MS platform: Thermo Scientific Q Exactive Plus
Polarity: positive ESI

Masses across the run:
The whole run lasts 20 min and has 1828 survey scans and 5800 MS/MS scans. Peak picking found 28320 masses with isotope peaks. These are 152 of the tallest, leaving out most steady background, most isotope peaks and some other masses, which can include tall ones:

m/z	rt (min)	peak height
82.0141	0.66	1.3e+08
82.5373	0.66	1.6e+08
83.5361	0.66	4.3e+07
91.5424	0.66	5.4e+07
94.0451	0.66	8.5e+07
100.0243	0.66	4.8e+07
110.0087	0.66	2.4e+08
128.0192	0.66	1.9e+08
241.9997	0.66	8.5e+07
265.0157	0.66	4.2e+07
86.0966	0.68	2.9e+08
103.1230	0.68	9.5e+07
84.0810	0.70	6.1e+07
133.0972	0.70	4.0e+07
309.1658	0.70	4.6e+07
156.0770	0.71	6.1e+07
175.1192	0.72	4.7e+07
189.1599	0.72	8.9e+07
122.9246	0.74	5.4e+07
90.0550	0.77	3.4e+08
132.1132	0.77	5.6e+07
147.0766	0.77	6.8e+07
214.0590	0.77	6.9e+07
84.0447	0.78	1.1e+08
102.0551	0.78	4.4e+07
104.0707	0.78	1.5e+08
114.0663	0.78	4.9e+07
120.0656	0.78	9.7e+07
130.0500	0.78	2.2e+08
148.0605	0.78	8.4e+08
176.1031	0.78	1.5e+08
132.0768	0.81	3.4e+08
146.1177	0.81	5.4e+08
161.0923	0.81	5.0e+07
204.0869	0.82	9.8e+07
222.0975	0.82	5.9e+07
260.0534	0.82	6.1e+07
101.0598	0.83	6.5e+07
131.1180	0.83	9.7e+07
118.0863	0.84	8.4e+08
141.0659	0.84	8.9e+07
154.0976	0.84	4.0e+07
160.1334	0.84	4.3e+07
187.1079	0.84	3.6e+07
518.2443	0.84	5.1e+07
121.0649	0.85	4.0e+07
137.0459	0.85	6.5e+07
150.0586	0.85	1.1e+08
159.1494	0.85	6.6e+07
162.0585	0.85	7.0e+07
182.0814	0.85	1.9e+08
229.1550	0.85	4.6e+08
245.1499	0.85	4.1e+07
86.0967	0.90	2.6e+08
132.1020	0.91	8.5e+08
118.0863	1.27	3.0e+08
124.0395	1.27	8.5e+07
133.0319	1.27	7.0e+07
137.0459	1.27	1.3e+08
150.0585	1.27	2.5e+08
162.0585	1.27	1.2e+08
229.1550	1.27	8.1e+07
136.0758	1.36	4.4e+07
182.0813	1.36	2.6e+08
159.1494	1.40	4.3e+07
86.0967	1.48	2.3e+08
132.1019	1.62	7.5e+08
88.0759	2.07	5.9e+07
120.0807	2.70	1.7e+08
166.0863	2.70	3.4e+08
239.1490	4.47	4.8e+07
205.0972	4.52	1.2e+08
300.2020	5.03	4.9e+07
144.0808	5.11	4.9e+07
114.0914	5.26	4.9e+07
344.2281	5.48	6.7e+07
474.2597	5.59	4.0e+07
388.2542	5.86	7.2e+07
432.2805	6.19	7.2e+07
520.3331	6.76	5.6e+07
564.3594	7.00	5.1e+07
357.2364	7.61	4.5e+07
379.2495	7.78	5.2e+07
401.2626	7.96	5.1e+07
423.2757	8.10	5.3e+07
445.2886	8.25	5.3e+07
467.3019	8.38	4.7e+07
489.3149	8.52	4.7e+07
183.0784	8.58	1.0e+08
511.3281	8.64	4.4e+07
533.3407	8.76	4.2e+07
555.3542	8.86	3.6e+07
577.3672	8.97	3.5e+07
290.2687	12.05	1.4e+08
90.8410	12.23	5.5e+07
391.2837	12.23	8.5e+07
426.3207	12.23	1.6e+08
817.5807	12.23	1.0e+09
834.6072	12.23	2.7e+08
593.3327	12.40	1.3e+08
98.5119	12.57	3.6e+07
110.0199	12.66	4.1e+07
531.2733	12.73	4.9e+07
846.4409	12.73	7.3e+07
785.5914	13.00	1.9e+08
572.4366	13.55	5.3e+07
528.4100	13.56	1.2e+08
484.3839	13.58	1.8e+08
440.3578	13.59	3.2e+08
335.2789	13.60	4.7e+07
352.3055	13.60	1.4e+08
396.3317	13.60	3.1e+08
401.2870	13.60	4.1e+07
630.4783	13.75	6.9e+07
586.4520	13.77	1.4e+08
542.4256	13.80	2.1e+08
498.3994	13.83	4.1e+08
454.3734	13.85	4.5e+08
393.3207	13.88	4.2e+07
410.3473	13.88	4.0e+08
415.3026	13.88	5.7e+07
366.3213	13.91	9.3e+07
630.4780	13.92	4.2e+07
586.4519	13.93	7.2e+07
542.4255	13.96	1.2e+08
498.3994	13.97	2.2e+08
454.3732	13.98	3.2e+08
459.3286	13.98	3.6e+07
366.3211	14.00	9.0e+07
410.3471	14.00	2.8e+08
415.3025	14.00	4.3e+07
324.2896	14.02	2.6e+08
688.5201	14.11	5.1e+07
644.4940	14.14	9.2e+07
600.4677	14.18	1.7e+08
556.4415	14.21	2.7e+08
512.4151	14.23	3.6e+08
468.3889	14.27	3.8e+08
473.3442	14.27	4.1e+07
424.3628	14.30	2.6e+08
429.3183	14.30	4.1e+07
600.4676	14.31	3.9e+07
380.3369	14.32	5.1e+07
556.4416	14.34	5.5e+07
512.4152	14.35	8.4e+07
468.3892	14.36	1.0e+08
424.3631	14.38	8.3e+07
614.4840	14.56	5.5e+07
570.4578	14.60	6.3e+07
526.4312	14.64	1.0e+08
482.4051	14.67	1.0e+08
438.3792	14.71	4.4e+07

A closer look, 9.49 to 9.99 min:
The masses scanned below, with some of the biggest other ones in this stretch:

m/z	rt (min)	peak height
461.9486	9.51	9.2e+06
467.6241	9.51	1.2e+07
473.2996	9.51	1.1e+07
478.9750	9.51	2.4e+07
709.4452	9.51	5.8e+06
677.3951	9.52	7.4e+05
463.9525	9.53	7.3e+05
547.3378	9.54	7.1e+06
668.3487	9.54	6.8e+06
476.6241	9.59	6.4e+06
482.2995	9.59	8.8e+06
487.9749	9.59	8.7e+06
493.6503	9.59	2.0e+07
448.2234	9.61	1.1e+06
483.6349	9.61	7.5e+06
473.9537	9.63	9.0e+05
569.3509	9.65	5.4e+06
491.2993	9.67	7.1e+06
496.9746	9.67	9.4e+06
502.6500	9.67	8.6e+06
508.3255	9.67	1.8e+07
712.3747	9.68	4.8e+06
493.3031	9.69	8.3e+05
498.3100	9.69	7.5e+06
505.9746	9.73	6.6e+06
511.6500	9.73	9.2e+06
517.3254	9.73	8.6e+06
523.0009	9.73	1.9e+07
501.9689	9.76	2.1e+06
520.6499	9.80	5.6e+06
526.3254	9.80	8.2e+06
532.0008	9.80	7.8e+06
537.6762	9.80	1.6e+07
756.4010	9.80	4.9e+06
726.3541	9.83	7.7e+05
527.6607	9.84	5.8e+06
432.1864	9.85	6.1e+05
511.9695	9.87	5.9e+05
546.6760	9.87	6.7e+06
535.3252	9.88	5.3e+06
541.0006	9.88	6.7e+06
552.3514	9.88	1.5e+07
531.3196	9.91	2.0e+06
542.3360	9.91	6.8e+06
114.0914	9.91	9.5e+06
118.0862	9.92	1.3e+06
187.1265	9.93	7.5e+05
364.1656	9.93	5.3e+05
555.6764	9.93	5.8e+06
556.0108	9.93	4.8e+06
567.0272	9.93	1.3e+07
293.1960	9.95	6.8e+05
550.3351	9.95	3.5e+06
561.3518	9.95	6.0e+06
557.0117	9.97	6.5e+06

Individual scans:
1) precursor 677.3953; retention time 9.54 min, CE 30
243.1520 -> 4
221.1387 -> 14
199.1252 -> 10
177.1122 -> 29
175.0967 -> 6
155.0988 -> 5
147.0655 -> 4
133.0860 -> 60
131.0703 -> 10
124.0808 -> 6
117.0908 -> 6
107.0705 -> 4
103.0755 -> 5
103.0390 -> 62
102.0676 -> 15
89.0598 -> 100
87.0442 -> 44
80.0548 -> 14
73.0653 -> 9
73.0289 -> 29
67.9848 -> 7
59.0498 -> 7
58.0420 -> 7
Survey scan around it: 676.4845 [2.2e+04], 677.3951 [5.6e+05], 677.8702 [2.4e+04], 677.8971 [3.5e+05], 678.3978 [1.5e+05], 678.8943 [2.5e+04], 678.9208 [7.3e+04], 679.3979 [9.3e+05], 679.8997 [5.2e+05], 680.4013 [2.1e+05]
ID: Likely formula C30H60O16 ([M+H]+, ion C30H61O16+). (p = 0.77).
Peaks:
  59.0498 = C3H7O+
  73.0289 = C3H5O2+
  73.0653 = C4H9O+
  87.0442 = C4H7O2+
  89.0598 = C4H9O2+
  103.0390 = C4H7O3+
  103.0755 = C5H11O2+
  107.0705 = C4H11O3+
  117.0908 = C6H13O2+
  131.0703 = C6H11O3+
  147.0655 = C6H11O4+
  175.0967 = C8H15O4+
  177.1122 = C8H17O4+
  221.1387 = C10H21O5+

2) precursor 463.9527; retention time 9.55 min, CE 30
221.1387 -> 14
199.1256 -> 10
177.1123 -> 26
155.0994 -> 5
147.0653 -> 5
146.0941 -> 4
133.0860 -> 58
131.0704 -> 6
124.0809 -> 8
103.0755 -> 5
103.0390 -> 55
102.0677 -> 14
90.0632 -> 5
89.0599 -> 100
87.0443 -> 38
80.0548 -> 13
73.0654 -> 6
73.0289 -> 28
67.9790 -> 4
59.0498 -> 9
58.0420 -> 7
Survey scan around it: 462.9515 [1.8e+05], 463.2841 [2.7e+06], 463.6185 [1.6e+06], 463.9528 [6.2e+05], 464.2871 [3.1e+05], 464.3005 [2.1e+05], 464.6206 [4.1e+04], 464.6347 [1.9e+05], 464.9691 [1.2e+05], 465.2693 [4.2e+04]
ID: Low-mass fragments fit 131.0704 C6H11O3+, 103.0390 C4H7O3+, 89.0599 C4H9O2+, 87.0443 C4H7O2+, 73.0654 C4H9O+, 73.0289 C3H5O2+, 59.0498 C3H7O+. No confident formula. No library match. The spectrum may be mixed.

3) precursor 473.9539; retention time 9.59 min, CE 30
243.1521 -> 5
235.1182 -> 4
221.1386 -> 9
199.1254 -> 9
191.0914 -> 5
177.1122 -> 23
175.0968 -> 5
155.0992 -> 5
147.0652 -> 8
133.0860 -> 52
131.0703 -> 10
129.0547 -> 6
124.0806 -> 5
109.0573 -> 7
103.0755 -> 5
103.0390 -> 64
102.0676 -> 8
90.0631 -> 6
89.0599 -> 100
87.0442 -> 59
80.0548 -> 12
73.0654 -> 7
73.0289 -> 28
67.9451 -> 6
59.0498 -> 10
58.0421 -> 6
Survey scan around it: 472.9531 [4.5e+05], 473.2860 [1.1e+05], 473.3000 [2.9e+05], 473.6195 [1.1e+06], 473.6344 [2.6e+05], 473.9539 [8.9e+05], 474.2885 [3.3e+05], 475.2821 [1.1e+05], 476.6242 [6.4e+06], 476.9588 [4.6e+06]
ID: Low-mass fragments fit 131.0703 C6H11O3+, 129.0547 C6H9O3+, 103.0755 C5H11O2+, 103.0390 C4H7O3+, 89.0599 C4H9O2+, 87.0442 C4H7O2+, 73.0654 C4H9O+, 73.0289 C3H5O2+, 59.0498 C3H7O+. No confident formula. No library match. The spectrum may be mixed.

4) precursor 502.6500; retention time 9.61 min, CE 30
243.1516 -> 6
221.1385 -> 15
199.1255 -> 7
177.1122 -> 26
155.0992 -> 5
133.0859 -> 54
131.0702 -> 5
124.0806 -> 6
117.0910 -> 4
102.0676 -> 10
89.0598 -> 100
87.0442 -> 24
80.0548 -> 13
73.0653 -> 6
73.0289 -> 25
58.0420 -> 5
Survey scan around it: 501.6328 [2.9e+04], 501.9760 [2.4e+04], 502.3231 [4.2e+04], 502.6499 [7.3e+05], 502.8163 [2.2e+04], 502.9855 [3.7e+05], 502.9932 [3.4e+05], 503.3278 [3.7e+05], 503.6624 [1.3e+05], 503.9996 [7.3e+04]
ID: Reads as multiply charged ion. This ion alone may not settle the call. (p = 0.90) The spectrum may be mixed.

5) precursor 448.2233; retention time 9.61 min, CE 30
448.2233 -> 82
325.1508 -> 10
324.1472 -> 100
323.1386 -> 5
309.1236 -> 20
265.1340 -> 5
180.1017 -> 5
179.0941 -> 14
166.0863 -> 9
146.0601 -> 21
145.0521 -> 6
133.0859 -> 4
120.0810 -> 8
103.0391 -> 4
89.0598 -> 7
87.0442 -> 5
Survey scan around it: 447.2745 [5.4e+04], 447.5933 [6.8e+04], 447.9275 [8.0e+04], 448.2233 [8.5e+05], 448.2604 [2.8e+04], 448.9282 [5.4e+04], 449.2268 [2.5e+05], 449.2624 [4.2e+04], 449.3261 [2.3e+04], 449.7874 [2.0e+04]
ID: Formula candidates: C26H30N3O4+ 0.75. The first would be C26H29N3O4 as [M+H]+. If C26H30N3O4+: fragment formulas: 323.1386 C19H19N2O3+, 309.1236 C18H17N2O3+, 265.1340 C17H17N2O+, 180.1017 C10H14NO2+, 166.0863 C9H12NO2+, 146.0601 C9H8NO+, 120.0810 C8H10N+, 103.0391 C4H7O3+, 87.0442 C4H7O2+. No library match.

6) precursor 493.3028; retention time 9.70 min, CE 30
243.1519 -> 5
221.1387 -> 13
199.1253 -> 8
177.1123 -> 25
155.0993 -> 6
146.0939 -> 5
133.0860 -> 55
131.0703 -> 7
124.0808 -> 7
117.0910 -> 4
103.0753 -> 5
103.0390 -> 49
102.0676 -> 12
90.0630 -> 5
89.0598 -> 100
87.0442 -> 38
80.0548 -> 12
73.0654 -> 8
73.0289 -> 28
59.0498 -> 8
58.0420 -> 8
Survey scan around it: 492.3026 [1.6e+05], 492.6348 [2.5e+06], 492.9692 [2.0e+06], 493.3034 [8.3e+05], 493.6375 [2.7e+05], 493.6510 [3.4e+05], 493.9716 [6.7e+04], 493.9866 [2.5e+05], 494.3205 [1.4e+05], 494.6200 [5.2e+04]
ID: Low-mass fragments fit 131.0703 C6H11O3+, 103.0390 C4H7O3+, 89.0598 C4H9O2+, 87.0442 C4H7O2+, 73.0654 C4H9O+, 73.0289 C3H5O2+, 59.0498 C3H7O+. Formula candidates: C23H46N2O7P+ 0.17. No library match. The spectrum may be mixed.

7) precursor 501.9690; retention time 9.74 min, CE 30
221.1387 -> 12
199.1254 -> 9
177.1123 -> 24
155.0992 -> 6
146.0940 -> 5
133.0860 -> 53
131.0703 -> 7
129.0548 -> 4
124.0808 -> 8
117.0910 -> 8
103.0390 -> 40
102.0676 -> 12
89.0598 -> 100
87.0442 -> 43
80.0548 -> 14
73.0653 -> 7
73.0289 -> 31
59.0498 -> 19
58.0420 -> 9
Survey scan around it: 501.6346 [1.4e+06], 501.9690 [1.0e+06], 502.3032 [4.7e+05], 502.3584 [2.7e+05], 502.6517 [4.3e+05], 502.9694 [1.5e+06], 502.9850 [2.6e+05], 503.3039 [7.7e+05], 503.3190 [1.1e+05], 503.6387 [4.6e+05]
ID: Low-mass fragments fit 131.0703 C6H11O3+, 117.0910 C6H13O2+, 103.0390 C4H7O3+, 89.0598 C4H9O2+, 87.0442 C4H7O2+, 73.0653 C4H9O+, 73.0289 C3H5O2+, 59.0498 C3H7O+. No confident formula. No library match. The spectrum may be mixed.

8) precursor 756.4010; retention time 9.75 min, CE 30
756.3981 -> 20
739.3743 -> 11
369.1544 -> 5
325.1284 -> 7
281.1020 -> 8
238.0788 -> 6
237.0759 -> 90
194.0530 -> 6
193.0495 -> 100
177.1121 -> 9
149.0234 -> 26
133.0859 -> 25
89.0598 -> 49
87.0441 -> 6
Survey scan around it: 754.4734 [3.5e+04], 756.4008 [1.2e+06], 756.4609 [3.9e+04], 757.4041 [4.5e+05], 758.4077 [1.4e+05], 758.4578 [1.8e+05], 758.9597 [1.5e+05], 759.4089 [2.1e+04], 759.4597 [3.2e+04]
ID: Likely formula C34H58O17 ([M+NH4]+, ion C34H62NO17+). (p = 0.70).
Peaks:
  87.0441 = C4H7O2+
  89.0598 = C4H9O2+
  149.0234 = C8H5O3+
  177.1121 = C8H17O4+
  193.0495 = C10H9O4+
  237.0759 = C12H13O5+
  281.1020 = C14H17O6+
  325.1284 = C16H21O7+
  369.1544 = C18H25O8+
  739.3743 = C34H59O17+ (NH3 lost)
  756.3981 = precursor

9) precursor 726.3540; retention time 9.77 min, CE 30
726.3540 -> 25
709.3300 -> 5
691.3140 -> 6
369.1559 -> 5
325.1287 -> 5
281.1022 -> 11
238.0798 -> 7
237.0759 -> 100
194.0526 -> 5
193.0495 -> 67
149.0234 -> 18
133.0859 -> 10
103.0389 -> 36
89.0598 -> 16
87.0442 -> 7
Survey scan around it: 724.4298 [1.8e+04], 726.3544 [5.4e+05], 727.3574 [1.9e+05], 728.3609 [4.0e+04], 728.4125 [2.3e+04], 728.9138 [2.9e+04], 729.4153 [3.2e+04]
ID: Likely formula C32H52O17 ([M+NH4]+, ion C32H56NO17+). (p = 0.92). Class: Benzene and substituted derivatives.
Peaks:
  87.0442 = C4H7O2+
  89.0598 = C4H9O2+
  103.0389 = C4H7O3+
  149.0234 = C8H5O3+
  193.0495 = C10H9O4+
  237.0759 = C12H13O5+
  281.1022 = C14H17O6+
  325.1287 = C16H21O7+
  369.1559 = C18H25O8+
  709.3300 = C32H53O17+ (NH3 lost)
  726.3540 = precursor

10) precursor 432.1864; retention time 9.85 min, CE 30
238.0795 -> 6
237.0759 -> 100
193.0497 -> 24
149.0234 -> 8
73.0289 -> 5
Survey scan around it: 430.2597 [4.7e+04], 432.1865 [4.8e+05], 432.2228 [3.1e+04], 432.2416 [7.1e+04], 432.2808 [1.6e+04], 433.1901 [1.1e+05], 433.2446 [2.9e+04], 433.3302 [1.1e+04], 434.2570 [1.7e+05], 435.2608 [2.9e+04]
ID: Likely formula C19H26O10 ([M+NH4]+, ion C19H30NO10+). (p = 0.96). Class: Benzene and substituted derivatives.
Peaks:
  73.0289 = C3H5O2+
  149.0234 = C8H5O3+
  193.0497 = C10H9O4+
  237.0759 = C12H13O5+ (C7H17NO5 lost)

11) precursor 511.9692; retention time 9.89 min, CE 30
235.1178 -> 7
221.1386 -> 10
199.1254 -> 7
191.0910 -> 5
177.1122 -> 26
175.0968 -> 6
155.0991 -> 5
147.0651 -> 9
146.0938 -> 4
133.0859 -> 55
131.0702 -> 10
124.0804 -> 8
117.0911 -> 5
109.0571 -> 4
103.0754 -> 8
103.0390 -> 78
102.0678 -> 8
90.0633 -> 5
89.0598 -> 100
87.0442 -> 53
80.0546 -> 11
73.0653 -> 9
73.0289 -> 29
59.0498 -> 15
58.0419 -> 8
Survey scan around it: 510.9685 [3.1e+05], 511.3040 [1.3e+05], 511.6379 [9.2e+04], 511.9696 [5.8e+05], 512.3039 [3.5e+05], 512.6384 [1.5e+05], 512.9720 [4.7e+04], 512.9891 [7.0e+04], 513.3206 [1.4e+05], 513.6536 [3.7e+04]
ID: Low-mass fragments fit 103.0754 C5H11O2+, 103.0390 C4H7O3+, 89.0598 C4H9O2+, 87.0442 C4H7O2+, 73.0653 C4H9O+, 73.0289 C3H5O2+, 59.0498 C3H7O+. No confident formula. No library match. The spectrum may be mixed.

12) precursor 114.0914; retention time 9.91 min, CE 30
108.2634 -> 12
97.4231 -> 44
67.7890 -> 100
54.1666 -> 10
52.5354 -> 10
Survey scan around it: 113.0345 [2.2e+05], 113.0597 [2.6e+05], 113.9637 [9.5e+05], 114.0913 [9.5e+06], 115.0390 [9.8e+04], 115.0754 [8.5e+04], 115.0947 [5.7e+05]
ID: Best ion formula, uncertain: C6H12NO+. This scan alone may not settle the call. Some main peaks are unassigned, so the spectrum may be mixed.

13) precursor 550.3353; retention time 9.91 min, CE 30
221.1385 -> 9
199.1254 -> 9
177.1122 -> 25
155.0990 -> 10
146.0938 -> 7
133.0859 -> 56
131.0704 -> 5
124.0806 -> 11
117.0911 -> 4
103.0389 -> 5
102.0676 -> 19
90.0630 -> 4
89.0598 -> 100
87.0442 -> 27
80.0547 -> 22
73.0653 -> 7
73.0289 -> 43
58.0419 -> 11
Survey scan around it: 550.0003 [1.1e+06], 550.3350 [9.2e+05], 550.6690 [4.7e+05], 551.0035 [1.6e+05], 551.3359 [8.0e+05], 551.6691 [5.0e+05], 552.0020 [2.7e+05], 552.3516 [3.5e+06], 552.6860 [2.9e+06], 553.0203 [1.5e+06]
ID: Low-mass fragments fit 89.0598 C4H9O2+, 87.0442 C4H7O2+, 73.0653 C4H9O+, 73.0289 C3H5O2+. No confident formula. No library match. The spectrum may be mixed.

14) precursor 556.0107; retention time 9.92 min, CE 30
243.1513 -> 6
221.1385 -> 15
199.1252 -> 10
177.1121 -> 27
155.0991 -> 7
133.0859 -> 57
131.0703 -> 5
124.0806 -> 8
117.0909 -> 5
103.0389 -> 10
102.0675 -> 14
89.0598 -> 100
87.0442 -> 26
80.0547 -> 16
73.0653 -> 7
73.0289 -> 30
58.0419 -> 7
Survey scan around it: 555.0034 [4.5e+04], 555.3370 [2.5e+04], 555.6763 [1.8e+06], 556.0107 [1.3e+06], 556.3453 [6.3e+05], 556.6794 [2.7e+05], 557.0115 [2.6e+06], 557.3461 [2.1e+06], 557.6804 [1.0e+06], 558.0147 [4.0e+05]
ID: Low-mass fragments fit 131.0703 C6H11O3+, 103.0389 C4H7O3+, 89.0598 C4H9O2+, 87.0442 C4H7O2+, 73.0653 C4H9O+, 73.0289 C3H5O2+. No confident formula. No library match. The spectrum may be mixed.

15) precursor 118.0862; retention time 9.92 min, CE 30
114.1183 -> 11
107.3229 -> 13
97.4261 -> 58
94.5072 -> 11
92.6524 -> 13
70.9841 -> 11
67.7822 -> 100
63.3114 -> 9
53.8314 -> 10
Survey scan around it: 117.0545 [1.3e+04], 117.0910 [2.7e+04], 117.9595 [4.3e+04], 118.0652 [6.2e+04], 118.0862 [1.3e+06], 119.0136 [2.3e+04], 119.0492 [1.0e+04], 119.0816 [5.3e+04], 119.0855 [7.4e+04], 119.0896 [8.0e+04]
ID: Best ion formula, uncertain: C5H12NO2+. This scan alone may not settle the call. Some main peaks are unassigned, so the spectrum may be mixed.

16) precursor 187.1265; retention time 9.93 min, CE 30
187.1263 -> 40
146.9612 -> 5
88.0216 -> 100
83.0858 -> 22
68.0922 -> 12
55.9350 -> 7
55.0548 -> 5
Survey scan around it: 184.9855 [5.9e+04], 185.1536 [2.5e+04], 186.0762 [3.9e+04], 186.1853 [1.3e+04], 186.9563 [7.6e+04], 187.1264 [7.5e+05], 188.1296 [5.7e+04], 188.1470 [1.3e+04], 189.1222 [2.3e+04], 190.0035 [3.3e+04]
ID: Tentatively 3-cyclohexyl-1,1-dimethylthiourea, CN(C)C(=S)NC1CCCCC1 or a related isomer (C9H18N2S, [M+H]+). (p = 0.52).
Peaks:
  55.0548 = C4H7+ (C5H12N2S lost)
  83.0858 = C6H11+ (C3H8N2S lost)
  88.0216 = C3H6NS+ (C6H13N lost)
  187.1263 = precursor
Ranked candidates for C9H18N2S [M+H]+:
  3-cyclohexyl-1,1-dimethylthiourea, CN(C)C(=S)NC1CCCCC1: 46%
  not listed: 54%

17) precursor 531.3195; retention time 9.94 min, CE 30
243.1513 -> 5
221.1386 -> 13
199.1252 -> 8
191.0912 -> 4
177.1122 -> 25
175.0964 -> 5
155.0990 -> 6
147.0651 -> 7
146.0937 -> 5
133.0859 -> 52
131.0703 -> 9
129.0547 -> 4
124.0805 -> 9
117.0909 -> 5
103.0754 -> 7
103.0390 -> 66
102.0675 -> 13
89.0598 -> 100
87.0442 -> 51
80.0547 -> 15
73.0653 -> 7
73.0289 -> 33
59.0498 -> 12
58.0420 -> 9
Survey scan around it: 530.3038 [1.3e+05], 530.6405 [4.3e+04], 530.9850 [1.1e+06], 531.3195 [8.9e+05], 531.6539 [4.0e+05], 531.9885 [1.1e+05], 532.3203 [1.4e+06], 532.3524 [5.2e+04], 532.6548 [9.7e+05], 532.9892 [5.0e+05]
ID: Low-mass fragments fit 131.0703 C6H11O3+, 103.0754 C5H11O2+, 103.0390 C4H7O3+, 89.0598 C4H9O2+, 87.0442 C4H7O2+, 73.0653 C4H9O+, 73.0289 C3H5O2+, 59.0498 C3H7O+. No confident formula. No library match. The spectrum may be mixed.

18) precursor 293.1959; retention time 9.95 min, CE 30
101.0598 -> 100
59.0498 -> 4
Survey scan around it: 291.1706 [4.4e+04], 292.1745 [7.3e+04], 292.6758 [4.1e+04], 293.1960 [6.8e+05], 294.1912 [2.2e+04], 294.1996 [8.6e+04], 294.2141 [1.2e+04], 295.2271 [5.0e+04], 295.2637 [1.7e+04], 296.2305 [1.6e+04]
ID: Likely formula C14H28O6 ([M+H]+, ion C14H29O6+). (p = 0.98).
Peaks:
  59.0498 = C3H7O+
  101.0598 = C5H9O2+ (C9H20O4 lost)

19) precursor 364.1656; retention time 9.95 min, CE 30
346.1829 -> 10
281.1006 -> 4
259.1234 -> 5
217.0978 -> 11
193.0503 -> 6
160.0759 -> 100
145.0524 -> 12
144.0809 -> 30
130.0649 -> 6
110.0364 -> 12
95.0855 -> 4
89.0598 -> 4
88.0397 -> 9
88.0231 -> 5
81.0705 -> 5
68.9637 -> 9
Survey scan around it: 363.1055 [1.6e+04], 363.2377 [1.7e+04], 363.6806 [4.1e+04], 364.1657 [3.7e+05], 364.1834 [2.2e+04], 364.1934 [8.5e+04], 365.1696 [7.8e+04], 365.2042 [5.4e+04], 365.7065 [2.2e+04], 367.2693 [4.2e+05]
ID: Likely formula C21H21N3O3 ([M+H]+, ion C21H22N3O3+). (p = 0.94). Class: Indoles and derivatives.
Peaks:
  81.0705 = C6H9+
  88.0397 = C3H6NO2+
  95.0855 = C7H11+
  110.0364 = C6H6O2+•
  130.0649 = C9H8N+
  144.0809 = C10H10N+
  145.0524 = C9H7NO+•
  160.0759 = C10H10NO+
  217.0978 = C12H13N2O2+ (C9H9NO lost)
  259.1234 = C18H15N2+ (C3H7NO3 lost)

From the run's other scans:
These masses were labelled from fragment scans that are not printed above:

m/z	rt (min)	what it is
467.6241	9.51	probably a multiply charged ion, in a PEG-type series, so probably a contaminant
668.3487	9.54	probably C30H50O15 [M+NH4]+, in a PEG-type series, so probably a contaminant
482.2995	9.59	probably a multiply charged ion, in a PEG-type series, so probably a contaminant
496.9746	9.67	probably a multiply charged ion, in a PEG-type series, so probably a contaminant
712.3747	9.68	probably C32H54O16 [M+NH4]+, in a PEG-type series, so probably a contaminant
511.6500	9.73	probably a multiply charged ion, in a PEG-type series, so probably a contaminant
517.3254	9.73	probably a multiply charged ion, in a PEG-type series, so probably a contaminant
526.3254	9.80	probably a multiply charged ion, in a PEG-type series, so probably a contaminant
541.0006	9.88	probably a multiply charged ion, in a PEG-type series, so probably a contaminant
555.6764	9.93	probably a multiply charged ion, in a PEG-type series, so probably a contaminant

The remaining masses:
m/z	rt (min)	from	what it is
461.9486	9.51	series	probably a PEG-type polymer or detergent, one of a series with steps of C2H4O
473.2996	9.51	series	probably a PEG-type polymer or detergent, one of a series with steps of C2H4O
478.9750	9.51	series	probably a PEG-type polymer or detergent, one of a series with steps of C2H4O
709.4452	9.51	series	probably a PEG-type polymer or detergent, one of a series with steps of C2H4O
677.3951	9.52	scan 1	probably C30H60O16 [M+H]+
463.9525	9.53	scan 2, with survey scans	probably an isotope peak of 463.2841
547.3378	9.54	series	probably a PEG-type polymer or detergent, one of a series with steps of C2H4O
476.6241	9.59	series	probably a PEG-type polymer or detergent, one of a series with steps of C2H4O
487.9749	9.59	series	probably a PEG-type polymer or detergent, one of a series with steps of C2H4O
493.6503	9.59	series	probably a PEG-type polymer or detergent, one of a series with steps of C2H4O
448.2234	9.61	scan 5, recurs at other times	unknown (perhaps background, or a peak's tail)
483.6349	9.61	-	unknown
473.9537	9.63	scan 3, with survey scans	probably an isotope peak of 473.6193
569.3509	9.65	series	probably a PEG-type polymer or detergent, one of a series with steps of C2H4O
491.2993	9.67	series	probably a PEG-type polymer or detergent, one of a series with steps of C2H4O
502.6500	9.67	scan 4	probably a multiply charged ion, in a PEG-type series, so probably a contaminant
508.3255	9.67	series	probably a PEG-type polymer or detergent, one of a series with steps of C2H4O
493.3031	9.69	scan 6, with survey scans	probably an isotope peak of 492.6346
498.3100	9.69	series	probably a PEG-type polymer or detergent, one of a series with steps of C2H4O
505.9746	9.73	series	probably a PEG-type polymer or detergent, one of a series with steps of C2H4O
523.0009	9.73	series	probably a PEG-type polymer or detergent, one of a series with steps of C2H4O
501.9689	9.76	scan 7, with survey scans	probably an isotope peak of 501.6345
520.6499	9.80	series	probably a PEG-type polymer or detergent, one of a series with steps of C2H4O
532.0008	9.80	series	probably a PEG-type polymer or detergent, one of a series with steps of C2H4O
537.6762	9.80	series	probably a PEG-type polymer or detergent, one of a series with steps of C2H4O
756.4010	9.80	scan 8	probably C34H58O17 [M+NH4]+, in a PEG-type series, so probably a contaminant
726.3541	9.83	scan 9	probably C32H52O17 [M+NH4]+
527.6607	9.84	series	probably a PEG-type polymer or detergent, one of a series with steps of C2H4O
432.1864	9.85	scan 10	probably C19H26O10 [M+NH4]+
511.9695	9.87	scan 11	unknown
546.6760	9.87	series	probably a PEG-type polymer or detergent, one of a series with steps of C2H4O
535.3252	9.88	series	probably a PEG-type polymer or detergent, one of a series with steps of C2H4O
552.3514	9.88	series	probably a PEG-type polymer or detergent, one of a series with steps of C2H4O
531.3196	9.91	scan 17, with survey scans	probably an isotope peak of 530.9850
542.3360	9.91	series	probably a PEG-type polymer or detergent, one of a series with steps of C2H4O
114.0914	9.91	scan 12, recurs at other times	tentatively C6H12NO+ (the spectrum may be mixed) (perhaps background, or a peak's tail)
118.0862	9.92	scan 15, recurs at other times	tentatively C5H12NO2+ (the spectrum may be mixed) (perhaps background, or a peak's tail)
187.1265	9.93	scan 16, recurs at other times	tentatively 3-cyclohexyl-1,1-dimethylthiourea or an isomer, C9H18N2S [M+H]+ (perhaps background, or a peak's tail)
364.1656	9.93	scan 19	probably C21H21N3O3 [M+H]+
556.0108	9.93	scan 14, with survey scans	probably an isotope peak of 555.6764
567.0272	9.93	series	probably a PEG-type polymer or detergent, one of a series with steps of C2H4O
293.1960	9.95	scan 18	probably C14H28O6 [M+H]+
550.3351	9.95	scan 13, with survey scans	probably an isotope peak of 550.0006
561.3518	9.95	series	probably a PEG-type polymer or detergent, one of a series with steps of C2H4O
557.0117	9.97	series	probably a PEG-type polymer or detergent, one of a series with steps of C2H4O